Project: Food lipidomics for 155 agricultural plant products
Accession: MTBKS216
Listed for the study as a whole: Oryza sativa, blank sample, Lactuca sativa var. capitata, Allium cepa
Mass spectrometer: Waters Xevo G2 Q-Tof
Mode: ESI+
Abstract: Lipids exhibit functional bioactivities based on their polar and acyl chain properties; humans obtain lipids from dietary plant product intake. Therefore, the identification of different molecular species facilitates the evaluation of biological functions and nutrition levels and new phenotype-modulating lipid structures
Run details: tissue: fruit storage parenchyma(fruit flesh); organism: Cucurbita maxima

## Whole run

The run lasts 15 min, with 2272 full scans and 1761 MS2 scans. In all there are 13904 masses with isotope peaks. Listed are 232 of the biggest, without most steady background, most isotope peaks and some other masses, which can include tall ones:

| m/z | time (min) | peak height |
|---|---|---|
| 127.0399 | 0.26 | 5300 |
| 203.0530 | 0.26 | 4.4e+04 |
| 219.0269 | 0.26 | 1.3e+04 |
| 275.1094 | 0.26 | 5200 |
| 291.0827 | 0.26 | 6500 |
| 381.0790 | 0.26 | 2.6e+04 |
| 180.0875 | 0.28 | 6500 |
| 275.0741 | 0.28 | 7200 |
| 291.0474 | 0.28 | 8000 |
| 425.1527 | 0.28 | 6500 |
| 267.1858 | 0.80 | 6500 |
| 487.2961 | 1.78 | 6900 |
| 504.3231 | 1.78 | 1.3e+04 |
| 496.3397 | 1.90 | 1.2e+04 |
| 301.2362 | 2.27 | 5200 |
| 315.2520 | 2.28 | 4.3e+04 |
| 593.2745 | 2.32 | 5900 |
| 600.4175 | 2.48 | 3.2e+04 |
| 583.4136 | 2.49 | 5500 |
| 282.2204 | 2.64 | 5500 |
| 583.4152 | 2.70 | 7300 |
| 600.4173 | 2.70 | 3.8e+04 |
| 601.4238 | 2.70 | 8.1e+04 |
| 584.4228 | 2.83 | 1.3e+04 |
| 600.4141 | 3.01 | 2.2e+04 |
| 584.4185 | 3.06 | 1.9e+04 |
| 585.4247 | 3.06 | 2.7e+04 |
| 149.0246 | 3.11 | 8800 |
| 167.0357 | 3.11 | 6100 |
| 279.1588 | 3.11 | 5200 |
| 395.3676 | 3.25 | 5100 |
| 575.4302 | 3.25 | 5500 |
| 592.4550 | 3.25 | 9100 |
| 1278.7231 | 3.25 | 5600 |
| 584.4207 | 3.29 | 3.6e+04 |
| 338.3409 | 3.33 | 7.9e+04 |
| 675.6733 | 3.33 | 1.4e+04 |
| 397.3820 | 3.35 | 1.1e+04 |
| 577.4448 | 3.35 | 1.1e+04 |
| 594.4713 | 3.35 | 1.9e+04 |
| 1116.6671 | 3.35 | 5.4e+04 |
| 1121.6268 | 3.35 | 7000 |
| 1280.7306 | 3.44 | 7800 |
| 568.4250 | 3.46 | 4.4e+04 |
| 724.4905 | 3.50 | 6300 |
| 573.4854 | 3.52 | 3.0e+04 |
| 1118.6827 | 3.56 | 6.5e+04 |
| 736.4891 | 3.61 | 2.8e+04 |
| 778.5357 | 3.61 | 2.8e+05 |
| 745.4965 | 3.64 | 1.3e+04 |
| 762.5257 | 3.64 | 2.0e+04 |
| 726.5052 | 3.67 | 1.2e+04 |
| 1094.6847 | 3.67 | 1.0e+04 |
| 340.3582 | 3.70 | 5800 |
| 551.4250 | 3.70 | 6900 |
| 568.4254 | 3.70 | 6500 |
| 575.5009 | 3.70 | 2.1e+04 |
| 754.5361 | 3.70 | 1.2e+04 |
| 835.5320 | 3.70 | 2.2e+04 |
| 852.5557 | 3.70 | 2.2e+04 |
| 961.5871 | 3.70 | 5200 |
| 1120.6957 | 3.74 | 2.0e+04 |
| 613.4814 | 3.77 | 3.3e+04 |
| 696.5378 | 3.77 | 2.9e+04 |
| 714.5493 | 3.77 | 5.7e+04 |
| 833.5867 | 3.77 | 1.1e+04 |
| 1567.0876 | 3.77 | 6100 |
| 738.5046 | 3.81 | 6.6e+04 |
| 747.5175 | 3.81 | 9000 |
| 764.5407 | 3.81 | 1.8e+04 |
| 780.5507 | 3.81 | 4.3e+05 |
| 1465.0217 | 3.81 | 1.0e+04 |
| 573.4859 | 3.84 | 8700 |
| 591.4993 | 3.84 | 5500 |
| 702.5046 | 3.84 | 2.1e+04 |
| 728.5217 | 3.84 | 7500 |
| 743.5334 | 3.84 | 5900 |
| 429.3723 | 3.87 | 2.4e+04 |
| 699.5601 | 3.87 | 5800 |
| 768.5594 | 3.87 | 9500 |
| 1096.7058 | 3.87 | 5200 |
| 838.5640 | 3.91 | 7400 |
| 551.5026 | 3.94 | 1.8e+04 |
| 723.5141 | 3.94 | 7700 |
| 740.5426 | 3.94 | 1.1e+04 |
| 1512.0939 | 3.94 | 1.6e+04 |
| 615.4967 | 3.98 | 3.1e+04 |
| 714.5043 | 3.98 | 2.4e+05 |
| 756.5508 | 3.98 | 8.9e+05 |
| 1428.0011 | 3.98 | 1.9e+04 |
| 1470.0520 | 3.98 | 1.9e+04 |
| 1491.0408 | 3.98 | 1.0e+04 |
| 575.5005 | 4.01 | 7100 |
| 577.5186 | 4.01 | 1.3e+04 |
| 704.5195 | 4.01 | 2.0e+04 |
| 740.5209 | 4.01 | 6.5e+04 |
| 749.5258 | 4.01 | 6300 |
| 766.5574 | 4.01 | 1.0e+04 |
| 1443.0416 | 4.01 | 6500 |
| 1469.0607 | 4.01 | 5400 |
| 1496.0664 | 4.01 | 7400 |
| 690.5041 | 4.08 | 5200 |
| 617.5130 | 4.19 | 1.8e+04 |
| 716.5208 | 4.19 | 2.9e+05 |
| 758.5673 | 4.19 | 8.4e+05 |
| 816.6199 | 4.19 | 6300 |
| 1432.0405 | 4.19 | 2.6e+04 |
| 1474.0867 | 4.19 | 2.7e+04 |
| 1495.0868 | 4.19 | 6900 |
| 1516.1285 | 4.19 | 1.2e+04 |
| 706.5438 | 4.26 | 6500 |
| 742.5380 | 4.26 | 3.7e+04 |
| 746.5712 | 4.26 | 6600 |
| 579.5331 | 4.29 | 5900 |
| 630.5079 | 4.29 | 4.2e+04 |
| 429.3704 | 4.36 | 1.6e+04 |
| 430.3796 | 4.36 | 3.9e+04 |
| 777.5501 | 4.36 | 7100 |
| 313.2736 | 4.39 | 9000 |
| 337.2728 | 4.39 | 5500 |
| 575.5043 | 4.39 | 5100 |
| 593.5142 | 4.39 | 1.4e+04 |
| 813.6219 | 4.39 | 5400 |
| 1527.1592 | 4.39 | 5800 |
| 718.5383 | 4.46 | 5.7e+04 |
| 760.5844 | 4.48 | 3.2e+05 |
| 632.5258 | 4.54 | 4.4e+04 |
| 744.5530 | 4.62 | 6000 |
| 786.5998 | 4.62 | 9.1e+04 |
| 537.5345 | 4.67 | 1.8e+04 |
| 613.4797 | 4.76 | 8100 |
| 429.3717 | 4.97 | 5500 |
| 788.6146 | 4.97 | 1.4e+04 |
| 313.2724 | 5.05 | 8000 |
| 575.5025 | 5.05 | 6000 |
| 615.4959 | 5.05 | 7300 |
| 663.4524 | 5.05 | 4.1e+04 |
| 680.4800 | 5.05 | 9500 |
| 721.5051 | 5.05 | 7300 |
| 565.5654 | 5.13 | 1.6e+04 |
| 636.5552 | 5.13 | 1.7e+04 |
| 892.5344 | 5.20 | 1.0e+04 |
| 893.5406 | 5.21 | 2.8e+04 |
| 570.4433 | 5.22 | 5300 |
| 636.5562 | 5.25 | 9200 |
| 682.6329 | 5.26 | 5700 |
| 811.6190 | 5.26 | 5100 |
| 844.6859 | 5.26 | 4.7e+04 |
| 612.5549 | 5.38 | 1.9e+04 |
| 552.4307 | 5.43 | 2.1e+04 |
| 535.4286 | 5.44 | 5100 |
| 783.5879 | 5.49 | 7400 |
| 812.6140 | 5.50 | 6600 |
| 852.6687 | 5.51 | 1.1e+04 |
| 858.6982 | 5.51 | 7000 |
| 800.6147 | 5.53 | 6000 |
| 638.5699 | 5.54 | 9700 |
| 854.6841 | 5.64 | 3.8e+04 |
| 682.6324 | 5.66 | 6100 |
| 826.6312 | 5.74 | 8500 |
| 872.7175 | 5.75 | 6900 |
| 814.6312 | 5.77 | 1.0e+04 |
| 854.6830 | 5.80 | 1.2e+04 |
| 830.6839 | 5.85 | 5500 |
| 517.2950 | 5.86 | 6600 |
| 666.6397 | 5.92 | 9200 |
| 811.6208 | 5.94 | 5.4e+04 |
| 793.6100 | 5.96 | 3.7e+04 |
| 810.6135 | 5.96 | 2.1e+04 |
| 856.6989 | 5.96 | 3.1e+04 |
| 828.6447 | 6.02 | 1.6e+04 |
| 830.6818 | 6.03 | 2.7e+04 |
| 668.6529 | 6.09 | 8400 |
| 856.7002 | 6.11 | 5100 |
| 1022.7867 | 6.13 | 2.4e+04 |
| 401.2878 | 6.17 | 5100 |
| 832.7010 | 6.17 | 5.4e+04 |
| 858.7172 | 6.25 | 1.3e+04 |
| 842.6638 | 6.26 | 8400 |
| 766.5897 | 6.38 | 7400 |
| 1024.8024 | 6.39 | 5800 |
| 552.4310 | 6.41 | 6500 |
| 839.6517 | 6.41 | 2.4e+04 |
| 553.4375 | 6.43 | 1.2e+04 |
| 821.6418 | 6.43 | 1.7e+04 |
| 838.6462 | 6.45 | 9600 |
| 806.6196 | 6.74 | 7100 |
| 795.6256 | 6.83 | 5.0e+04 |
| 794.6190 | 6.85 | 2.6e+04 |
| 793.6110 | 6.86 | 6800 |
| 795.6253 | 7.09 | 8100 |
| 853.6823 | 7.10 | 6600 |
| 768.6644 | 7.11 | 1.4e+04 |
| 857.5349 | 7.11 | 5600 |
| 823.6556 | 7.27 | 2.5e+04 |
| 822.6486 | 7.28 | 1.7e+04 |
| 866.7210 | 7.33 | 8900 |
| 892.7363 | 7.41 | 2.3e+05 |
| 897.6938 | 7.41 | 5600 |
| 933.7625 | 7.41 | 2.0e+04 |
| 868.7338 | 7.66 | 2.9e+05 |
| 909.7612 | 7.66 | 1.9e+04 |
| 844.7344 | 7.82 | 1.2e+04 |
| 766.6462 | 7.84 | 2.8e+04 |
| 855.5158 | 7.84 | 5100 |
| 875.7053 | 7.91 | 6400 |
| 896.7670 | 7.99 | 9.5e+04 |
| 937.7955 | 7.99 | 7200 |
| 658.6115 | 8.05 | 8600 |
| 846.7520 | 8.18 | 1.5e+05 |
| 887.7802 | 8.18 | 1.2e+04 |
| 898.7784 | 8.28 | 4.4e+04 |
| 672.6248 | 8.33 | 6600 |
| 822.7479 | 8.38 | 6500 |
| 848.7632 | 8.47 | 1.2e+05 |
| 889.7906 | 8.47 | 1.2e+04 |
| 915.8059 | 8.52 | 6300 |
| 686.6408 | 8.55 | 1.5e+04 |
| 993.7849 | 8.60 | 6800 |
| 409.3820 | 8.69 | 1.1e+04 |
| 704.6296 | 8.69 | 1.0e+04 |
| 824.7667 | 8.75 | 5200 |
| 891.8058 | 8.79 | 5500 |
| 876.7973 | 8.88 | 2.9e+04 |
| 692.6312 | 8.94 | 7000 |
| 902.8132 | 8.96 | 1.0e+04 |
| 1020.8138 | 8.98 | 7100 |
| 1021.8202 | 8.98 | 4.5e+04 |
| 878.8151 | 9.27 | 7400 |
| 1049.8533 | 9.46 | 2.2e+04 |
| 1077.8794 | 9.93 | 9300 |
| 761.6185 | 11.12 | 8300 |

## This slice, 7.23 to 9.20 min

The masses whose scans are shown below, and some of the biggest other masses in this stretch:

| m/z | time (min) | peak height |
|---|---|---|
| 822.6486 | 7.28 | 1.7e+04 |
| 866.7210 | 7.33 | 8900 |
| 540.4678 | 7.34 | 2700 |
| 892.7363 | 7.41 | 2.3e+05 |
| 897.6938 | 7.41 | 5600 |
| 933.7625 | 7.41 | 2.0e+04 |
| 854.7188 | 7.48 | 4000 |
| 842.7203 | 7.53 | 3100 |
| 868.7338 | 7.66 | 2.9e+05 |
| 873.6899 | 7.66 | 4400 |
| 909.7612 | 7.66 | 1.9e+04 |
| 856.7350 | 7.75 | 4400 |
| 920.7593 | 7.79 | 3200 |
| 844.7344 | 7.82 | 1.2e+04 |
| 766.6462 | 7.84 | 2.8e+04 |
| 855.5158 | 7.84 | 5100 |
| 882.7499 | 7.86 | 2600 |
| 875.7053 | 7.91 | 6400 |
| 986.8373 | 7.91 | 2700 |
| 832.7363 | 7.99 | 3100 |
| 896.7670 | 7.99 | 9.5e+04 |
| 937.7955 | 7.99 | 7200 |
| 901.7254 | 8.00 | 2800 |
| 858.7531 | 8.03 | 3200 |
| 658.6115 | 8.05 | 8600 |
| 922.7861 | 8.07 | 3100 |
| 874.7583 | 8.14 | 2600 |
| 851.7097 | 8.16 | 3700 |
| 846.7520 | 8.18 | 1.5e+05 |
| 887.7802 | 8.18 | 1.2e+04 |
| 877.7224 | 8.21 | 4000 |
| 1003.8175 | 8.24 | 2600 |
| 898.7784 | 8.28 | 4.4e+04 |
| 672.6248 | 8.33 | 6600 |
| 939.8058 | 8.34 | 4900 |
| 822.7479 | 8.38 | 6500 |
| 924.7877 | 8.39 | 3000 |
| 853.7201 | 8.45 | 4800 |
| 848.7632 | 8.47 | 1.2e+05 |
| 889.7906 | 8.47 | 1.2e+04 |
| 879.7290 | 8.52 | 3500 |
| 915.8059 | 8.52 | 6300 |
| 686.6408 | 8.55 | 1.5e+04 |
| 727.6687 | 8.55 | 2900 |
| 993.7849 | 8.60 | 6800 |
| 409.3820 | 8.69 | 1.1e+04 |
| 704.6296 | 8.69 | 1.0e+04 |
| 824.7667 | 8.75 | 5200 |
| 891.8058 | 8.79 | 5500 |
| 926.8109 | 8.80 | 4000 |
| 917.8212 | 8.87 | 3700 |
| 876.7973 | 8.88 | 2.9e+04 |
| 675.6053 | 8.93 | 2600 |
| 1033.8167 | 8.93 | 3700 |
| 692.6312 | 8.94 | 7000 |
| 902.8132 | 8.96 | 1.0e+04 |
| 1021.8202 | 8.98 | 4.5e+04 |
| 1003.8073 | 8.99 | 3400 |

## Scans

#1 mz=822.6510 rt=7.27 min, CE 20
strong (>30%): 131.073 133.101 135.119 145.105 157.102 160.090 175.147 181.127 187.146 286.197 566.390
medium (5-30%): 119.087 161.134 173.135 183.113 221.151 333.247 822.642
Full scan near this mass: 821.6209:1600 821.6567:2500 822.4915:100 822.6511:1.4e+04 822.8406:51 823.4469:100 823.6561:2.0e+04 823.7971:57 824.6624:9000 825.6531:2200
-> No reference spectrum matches. No formula scored well. Low-mass fragments fit 161.134 C12H17+, 157.102 C12H13+, 133.101 C10H13+.

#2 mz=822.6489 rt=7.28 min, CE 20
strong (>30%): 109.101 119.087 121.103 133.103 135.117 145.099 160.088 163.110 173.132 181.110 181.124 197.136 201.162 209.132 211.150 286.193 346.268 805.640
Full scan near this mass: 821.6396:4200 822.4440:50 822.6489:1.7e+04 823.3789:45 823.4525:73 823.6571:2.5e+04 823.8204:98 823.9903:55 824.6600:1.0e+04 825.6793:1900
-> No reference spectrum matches. No formula scored well. Low-mass fragments fit 173.132 C13H17+, 135.117 C10H15+.

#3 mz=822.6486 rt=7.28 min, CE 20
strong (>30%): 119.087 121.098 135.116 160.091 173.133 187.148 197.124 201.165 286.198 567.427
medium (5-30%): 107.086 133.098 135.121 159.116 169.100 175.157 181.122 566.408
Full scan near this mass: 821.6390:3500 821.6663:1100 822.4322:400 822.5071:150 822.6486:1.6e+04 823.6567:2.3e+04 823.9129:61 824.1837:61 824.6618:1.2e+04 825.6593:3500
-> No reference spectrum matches. No formula scored well. Low-mass fragments fit 173.133 C13H17+, 119.087 C9H11+, 107.086 C8H11+.

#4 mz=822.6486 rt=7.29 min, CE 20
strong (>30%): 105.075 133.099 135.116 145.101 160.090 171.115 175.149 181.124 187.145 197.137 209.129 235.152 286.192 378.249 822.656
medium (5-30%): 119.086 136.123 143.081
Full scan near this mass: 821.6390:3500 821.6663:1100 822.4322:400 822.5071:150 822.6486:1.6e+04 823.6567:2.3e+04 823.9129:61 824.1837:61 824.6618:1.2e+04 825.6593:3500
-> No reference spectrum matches. No formula scored well. Low-mass fragments fit 119.086 C9H11+.

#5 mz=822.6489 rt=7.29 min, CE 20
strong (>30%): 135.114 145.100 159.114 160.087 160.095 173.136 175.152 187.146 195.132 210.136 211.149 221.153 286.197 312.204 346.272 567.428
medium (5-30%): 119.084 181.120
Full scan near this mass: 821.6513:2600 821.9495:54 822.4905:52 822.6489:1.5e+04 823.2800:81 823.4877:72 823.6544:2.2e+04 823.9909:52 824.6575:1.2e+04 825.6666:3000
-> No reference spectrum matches. No formula scored well.

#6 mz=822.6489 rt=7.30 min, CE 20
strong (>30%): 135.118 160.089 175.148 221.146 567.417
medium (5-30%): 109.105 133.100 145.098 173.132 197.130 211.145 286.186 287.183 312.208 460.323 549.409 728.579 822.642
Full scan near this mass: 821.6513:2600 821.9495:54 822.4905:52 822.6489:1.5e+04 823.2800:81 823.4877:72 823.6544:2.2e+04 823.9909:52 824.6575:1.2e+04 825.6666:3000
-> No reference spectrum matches. No formula scored well. Low-mass fragments fit 135.118 C10H15+.

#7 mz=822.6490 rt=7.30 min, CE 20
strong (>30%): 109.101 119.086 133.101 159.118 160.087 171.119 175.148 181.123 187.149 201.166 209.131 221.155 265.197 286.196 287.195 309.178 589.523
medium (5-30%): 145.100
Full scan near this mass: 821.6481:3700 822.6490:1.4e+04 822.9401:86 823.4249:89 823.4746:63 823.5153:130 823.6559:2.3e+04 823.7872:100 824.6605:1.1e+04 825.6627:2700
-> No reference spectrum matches. No formula scored well. Low-mass fragments fit 133.101 C10H13+, 119.086 C9H11+.

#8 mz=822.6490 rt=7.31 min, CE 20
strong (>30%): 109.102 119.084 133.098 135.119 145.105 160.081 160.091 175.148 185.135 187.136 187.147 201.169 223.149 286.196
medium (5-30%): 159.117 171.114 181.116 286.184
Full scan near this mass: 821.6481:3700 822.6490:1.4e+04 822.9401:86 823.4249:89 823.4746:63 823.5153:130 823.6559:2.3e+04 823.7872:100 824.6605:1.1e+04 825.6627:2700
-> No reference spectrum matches. No formula scored well. Low-mass fragments fit 159.117 C12H15+, 109.102 C8H13+.

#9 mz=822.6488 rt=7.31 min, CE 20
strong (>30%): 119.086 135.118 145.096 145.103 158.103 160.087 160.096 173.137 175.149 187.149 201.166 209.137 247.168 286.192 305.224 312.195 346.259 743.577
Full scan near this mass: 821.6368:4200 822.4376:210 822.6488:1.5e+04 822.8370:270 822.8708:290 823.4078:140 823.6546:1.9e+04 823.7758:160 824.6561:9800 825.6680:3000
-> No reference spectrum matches. No formula scored well. Low-mass fragments fit 145.096 C6H13N2O2+, 135.118 C10H15+, 119.086 C9H11+.

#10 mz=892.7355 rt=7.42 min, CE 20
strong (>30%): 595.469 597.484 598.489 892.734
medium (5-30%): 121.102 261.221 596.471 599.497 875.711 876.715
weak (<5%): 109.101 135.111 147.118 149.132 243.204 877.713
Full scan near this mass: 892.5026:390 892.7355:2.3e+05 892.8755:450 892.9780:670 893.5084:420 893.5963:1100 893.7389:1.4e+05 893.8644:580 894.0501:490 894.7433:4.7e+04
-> The ion is C57H98NO6+. (p = 0.99).
Annotated peaks:
m/z 892.734 precursor
m/z 875.711 C57H95O6+
m/z 597.484 C39H65O4+
m/z 595.469 C39H63O4+
m/z 261.221 C18H29O+
m/z 149.132 C11H17+
m/z 147.118 C11H15+
m/z 109.101 C8H13+

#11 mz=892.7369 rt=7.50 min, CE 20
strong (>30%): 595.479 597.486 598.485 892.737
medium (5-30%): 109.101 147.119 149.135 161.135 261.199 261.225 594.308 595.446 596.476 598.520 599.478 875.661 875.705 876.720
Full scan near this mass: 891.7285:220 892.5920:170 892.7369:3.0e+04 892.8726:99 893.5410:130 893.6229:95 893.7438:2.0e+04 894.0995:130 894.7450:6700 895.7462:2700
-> The ion is C57H98NO6+. (p = 0.99).
Annotated peaks:
m/z 892.737 precursor
m/z 875.705 C57H95O6+
m/z 598.520 C39H68NO3+
m/z 598.485 C38H64NO4+
m/z 597.486 C39H65O4+
m/z 109.101 C8H13+

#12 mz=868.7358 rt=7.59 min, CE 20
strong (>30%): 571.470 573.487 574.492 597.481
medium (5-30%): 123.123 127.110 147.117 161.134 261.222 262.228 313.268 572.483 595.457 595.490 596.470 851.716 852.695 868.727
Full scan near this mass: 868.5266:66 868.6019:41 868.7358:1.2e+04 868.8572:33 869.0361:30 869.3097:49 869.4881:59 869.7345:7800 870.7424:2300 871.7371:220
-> C55H98NO6+; most likely C55H94O6 as [M+NH4]+. No structure assigned. (p = 0.98). Likely class: Glycerolipids.
Annotated peaks:
m/z 851.716 C55H95O6+
m/z 596.470 C38H62NO4+
m/z 595.490 C36H67O6+
m/z 573.487 C37H65O4+
m/z 571.470 C37H63O4+
m/z 261.222 C18H29O+
m/z 161.134 C12H17+
m/z 147.117 C11H15+

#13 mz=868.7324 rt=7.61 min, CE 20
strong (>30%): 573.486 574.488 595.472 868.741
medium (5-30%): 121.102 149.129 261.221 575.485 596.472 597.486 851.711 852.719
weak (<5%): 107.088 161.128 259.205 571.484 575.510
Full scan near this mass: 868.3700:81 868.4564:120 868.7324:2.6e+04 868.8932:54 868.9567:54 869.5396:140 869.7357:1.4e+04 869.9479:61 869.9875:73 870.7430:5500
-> Lipid: TG 52:6 (C55H94O6, [M+NH4]+). Sum composition; the individual chains are not resolved.
Annotated peaks:
m/z 868.741 precursor
m/z 851.711 C55H95O6+
m/z 597.486 C39H65O4+
m/z 595.472 C39H63O4+
m/z 573.486 C37H65O4+
m/z 261.221 C18H29O+
m/z 259.205 C18H27O+

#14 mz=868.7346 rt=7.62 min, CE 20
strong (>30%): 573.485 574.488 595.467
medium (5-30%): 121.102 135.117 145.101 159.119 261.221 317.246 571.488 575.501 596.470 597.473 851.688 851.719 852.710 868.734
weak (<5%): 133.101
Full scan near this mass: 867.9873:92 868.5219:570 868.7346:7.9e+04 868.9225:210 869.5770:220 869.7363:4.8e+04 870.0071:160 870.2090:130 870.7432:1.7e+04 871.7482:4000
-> The ion is C55H98NO6+. (p = 1.00). Likely class: Glycerolipids.
Annotated peaks:
m/z 868.734 precursor
m/z 852.710 C54H94NO6+
m/z 851.719 C55H95O6+
m/z 575.501 C37H67O4+
m/z 573.485 C37H65O4+
m/z 317.246 C21H33O2+
m/z 261.221 C18H29O+
m/z 145.101 C11H13+
m/z 135.117 C10H15+
m/z 133.101 C10H13+

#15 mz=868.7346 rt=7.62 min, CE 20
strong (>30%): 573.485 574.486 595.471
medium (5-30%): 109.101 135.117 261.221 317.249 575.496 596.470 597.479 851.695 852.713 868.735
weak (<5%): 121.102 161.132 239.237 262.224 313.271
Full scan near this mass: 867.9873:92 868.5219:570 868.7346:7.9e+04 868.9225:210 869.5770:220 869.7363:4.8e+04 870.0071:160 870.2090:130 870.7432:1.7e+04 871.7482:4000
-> The ion is C55H98NO6+. (p = 1.00).
Annotated peaks:
m/z 868.735 precursor
m/z 852.713 C54H94NO6+
m/z 596.470 C38H62NO4+
m/z 595.471 C39H63O4+
m/z 573.485 C37H65O4+
m/z 317.249 C21H33O2+
m/z 261.221 C18H29O+
m/z 239.237 C16H31O+
m/z 161.132 C12H17+
m/z 135.117 C10H15+
m/z 109.101 C8H13+

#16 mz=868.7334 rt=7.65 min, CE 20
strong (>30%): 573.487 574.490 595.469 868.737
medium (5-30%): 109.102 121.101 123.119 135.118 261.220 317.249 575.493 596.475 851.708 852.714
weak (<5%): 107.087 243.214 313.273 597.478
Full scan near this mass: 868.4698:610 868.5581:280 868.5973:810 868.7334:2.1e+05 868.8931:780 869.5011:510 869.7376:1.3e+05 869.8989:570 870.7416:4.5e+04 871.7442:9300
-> [M+NH4]+ of TG 52:6, C55H94O6 (rule-based lipid annotation). Only the total of carbons and double bonds is known.
Annotated peaks:
m/z 868.737 precursor
m/z 852.714 C54H94NO6+
m/z 851.708 C55H95O6+
m/z 595.469 C39H63O4+
m/z 573.487 C37H65O4+
m/z 317.249 C21H33O2+
m/z 313.273 C19H37O3+
m/z 261.220 C18H29O+
m/z 135.118 C10H15+
m/z 109.102 C8H13+
m/z 107.087 C8H11+

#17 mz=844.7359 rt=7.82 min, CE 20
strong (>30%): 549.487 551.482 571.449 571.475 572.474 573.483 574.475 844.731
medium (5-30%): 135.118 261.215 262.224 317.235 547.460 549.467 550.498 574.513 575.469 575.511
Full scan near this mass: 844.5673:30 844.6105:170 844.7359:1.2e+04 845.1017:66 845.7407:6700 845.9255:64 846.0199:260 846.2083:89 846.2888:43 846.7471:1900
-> Level 3: TG 50:4 | C53H94O6 | [M+NH4]+.
Annotated peaks:
m/z 844.731 precursor
m/z 575.469 C36H63O5+
m/z 571.475 C37H63O4+
m/z 549.487 C35H65O4+
m/z 135.118 C10H15+

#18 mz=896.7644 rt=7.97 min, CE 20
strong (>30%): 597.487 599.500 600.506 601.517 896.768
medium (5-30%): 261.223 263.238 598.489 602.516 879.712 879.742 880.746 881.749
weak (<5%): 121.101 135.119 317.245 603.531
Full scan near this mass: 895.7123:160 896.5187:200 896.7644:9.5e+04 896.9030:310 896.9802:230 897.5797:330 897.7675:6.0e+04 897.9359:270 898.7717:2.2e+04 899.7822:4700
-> The ion is C57H102NO6+. (p = 1.00).
Annotated peaks:
m/z 896.768 precursor
m/z 880.746 C56H98NO6+
m/z 879.742 C57H99O6+
m/z 603.531 C39H71O4+
m/z 602.516 C38H68NO4+
m/z 601.517 C39H69O4+
m/z 599.500 C39H67O4+
m/z 597.487 C39H65O4+
m/z 263.238 C18H31O+

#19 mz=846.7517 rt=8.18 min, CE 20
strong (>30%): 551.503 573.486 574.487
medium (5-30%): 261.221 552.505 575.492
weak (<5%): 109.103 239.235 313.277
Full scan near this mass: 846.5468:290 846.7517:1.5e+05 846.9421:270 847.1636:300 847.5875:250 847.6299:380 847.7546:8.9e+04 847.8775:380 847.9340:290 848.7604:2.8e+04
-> The ion is C53H100NO6+. (p = 1.00).
Annotated peaks:
m/z 573.486 C37H65O4+
m/z 551.503 C35H67O4+
m/z 261.221 C18H29O+

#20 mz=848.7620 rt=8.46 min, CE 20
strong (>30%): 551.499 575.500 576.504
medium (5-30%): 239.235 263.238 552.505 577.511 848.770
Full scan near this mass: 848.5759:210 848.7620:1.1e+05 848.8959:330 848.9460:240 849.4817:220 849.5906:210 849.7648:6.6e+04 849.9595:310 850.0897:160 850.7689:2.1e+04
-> triacylglycerol; TG 50:2; C53H98O6; [M+NH4]+. Sum composition; the individual chains are not resolved.
Annotated peaks:
m/z 848.770 precursor
m/z 575.500 C37H67O4+
m/z 263.238 C18H31O+
m/z 239.235 C16H31O+

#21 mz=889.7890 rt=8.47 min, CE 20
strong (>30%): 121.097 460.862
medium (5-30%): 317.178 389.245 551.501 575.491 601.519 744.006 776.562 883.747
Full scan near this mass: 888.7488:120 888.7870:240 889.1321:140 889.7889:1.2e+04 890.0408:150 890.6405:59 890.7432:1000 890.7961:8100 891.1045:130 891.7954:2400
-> Tentative composition C55H105N2O6+. Another ion of the same compound would help confirm this. (p = 0.83).
Annotated peaks:
m/z 551.501 C35H67O4+

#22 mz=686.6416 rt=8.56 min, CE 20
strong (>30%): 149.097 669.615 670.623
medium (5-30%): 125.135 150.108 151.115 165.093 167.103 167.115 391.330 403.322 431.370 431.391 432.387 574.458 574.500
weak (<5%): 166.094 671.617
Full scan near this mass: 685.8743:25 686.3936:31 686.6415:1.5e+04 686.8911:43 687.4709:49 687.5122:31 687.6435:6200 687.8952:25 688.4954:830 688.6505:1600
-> C45H84NO3+; most likely C45H80O3 as [M+NH4]+. No structure assigned. (p = 0.94).
Ranked candidates for C45H80O3 [M+NH4]+:
CCCCCCCCCCCCCCCC(=O)Oc1c(C)c(C)c2c(c1C)CCC(C)(CCCC(C)CCCC(C)CCCC(C)C)O2, p=11%
CCCCCCCCCCCCCCCCC1(C)CCc2c(C)c(OC(=O)CCCCCCCCCCCCCCC)c(C)c(C)c2O1, p=11%
not listed, p=78%
Annotated peaks:
m/z 669.615 C45H81O3+
m/z 431.391 C29H51O2+
m/z 403.322 C26H43O3+
m/z 149.097 C10H13O+

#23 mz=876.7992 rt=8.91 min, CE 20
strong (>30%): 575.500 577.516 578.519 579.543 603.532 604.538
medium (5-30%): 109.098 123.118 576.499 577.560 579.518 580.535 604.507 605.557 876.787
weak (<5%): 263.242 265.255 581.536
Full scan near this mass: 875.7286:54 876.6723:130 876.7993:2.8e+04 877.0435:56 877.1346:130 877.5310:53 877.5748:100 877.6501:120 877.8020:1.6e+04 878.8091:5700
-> The ion is C55H106NO6+. (p = 1.00). Likely class: Glycerolipids.
Annotated peaks:
m/z 603.532 C39H71O4+
m/z 580.535 C36H70NO4+
m/z 577.560 C38H73O3+
m/z 577.516 C37H69O4+
m/z 576.499 C36H66NO4+
m/z 575.500 C37H67O4+
m/z 265.255 C18H33O+
m/z 123.118 C9H15+

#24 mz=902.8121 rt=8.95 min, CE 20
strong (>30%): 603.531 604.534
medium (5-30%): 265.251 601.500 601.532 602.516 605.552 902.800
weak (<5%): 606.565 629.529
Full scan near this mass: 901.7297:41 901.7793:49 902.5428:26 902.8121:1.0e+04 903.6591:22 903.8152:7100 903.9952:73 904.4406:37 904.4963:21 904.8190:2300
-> The ion is C57H108NO6+. (p = 1.00). Likely class: Glycerolipids.
Annotated peaks:
m/z 605.552 C39H73O4+
m/z 604.534 C38H70NO4+
m/z 603.531 C39H71O4+
m/z 602.516 C38H68NO4+
m/z 265.251 C18H33O+

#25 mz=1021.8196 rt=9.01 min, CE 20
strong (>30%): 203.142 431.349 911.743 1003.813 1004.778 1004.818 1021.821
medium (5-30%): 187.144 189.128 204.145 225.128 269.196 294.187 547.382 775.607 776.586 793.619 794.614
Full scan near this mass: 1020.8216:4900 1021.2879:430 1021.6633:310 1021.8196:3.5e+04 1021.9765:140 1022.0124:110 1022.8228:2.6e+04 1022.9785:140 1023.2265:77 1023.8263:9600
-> Tentative composition C68H109O6+. (p = 0.56).
Ranked candidates for C68H108O6 [M+H]+:
CCCCCCCCCCCCCC(=O)OC1CC(C)(C)C2(C=CC(C)=CC=CC(C)=CC=CC=C(C)C=CC=C(C)C=CC34OC3(C)CC(OC(=O)CCCCCCCCCCCCC)CC4(C)C)OC2(C)C1, p=22%
not listed, p=78%
Annotated peaks:
m/z 1021.821 precursor
m/z 1003.813 C68H107O5+
m/z 911.743 C61H99O5+
m/z 793.619 C54H81O4+
m/z 775.607 C54H79O3+
m/z 431.349 C28H47O3+
m/z 225.128 C16H17O+
m/z 203.142 C14H19O+
m/z 189.128 C13H17O+

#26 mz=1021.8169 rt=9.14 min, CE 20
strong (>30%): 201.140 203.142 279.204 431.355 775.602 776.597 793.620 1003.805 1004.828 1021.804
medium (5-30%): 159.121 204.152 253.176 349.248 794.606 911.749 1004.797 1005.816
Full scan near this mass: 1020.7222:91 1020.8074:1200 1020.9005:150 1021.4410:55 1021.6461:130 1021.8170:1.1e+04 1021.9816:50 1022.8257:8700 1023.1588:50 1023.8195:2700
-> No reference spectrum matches. No formula scored well. Neutral losses: NH3 to 1004.797.

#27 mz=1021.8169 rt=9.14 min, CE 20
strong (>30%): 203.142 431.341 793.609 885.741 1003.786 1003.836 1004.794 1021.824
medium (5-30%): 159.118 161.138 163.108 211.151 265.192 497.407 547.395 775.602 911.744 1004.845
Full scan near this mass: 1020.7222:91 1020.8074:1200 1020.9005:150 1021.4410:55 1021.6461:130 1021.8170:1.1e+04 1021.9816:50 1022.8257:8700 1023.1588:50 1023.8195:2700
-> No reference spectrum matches. No formula scored well. Neutral losses: NH3 to 1004.794. Low-mass fragments fit 161.138 C6H17N4O+, 159.118 C12H15+.

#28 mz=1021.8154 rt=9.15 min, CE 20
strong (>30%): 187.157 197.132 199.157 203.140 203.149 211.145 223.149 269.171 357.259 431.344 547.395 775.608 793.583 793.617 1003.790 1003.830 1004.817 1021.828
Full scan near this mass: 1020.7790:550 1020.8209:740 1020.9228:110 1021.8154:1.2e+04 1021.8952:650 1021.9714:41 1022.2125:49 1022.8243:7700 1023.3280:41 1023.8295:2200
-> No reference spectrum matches. No formula scored well.

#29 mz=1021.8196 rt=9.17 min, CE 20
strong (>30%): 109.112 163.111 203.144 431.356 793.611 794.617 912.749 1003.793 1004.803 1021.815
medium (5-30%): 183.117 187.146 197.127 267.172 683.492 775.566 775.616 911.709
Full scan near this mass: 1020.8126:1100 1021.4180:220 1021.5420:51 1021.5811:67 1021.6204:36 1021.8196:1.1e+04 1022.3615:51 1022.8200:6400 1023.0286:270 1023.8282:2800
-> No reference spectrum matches. No formula scored well. Neutral losses: NH3 to 1004.803.

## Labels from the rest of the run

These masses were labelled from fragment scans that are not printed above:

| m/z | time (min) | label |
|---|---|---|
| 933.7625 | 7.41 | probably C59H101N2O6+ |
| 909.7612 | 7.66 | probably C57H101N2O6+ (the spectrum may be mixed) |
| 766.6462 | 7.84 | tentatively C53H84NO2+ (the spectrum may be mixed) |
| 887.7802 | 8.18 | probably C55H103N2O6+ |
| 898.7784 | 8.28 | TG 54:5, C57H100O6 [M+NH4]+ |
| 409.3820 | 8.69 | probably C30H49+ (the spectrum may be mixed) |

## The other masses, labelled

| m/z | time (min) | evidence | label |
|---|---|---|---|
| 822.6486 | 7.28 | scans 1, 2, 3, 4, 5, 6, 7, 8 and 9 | unassigned |
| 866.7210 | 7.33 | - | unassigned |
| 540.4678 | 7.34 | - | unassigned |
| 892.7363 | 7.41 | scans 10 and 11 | C57H98NO6+ |
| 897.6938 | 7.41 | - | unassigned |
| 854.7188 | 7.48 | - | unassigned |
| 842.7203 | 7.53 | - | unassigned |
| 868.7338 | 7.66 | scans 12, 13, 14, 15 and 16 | TG 52:6, C55H94O6 [M+NH4]+ |
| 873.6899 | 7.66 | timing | probably [M+Na]+ of the molecule that gives 868.7338 (TG 52:6) |
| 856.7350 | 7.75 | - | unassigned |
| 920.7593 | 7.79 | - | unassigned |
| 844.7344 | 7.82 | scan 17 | TG 50:4, C53H94O6 [M+NH4]+ |
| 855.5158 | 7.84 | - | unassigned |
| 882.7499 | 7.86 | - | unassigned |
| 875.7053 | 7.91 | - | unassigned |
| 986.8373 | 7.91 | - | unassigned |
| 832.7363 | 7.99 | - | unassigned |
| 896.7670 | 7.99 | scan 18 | C57H102NO6+ |
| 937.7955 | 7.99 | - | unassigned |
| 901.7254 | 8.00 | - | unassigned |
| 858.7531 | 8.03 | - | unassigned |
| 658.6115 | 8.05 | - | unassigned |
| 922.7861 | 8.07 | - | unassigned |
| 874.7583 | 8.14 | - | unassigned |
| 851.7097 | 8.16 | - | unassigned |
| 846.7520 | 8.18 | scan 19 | C53H100NO6+ |
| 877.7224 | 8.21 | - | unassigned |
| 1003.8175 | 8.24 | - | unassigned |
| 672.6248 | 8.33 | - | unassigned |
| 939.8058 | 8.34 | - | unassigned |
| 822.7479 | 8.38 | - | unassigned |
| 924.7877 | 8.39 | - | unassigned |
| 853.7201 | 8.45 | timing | probably [M+Na]+ of the molecule that gives 848.7632 (TG 50:2) |
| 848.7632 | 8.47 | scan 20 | TG 50:2, C53H98O6 [M+NH4]+ |
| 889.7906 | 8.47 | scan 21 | tentatively C55H105N2O6+ |
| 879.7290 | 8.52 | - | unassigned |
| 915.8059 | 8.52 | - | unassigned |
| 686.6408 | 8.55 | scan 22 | probably C45H80O3 [M+NH4]+ |
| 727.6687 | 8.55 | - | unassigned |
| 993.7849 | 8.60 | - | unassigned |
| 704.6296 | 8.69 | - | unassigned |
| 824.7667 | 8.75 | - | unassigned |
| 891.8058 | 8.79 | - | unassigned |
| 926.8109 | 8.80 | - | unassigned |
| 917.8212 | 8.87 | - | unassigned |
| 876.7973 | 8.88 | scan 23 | C55H106NO6+ |
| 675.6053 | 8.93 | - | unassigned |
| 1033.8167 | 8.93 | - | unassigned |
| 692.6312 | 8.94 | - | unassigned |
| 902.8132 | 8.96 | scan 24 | C57H108NO6+ |
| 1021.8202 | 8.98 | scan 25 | tentatively C68H109O6+ |
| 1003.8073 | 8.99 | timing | probably an in-source fragment of the molecule that gives 1021.8202 (tentatively C68H109O6+) |

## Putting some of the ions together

- At 7.66 min, 2 masses probably come from one molecule, TG 52:6 (C55H94O6): 868.7338 [M+NH4]+ and 873.6899 [M+Na]+.
- At 8.47 min, 2 masses probably come from one molecule, TG 50:2 (C53H98O6): 848.7632 [M+NH4]+ and 853.7201 [M+Na]+.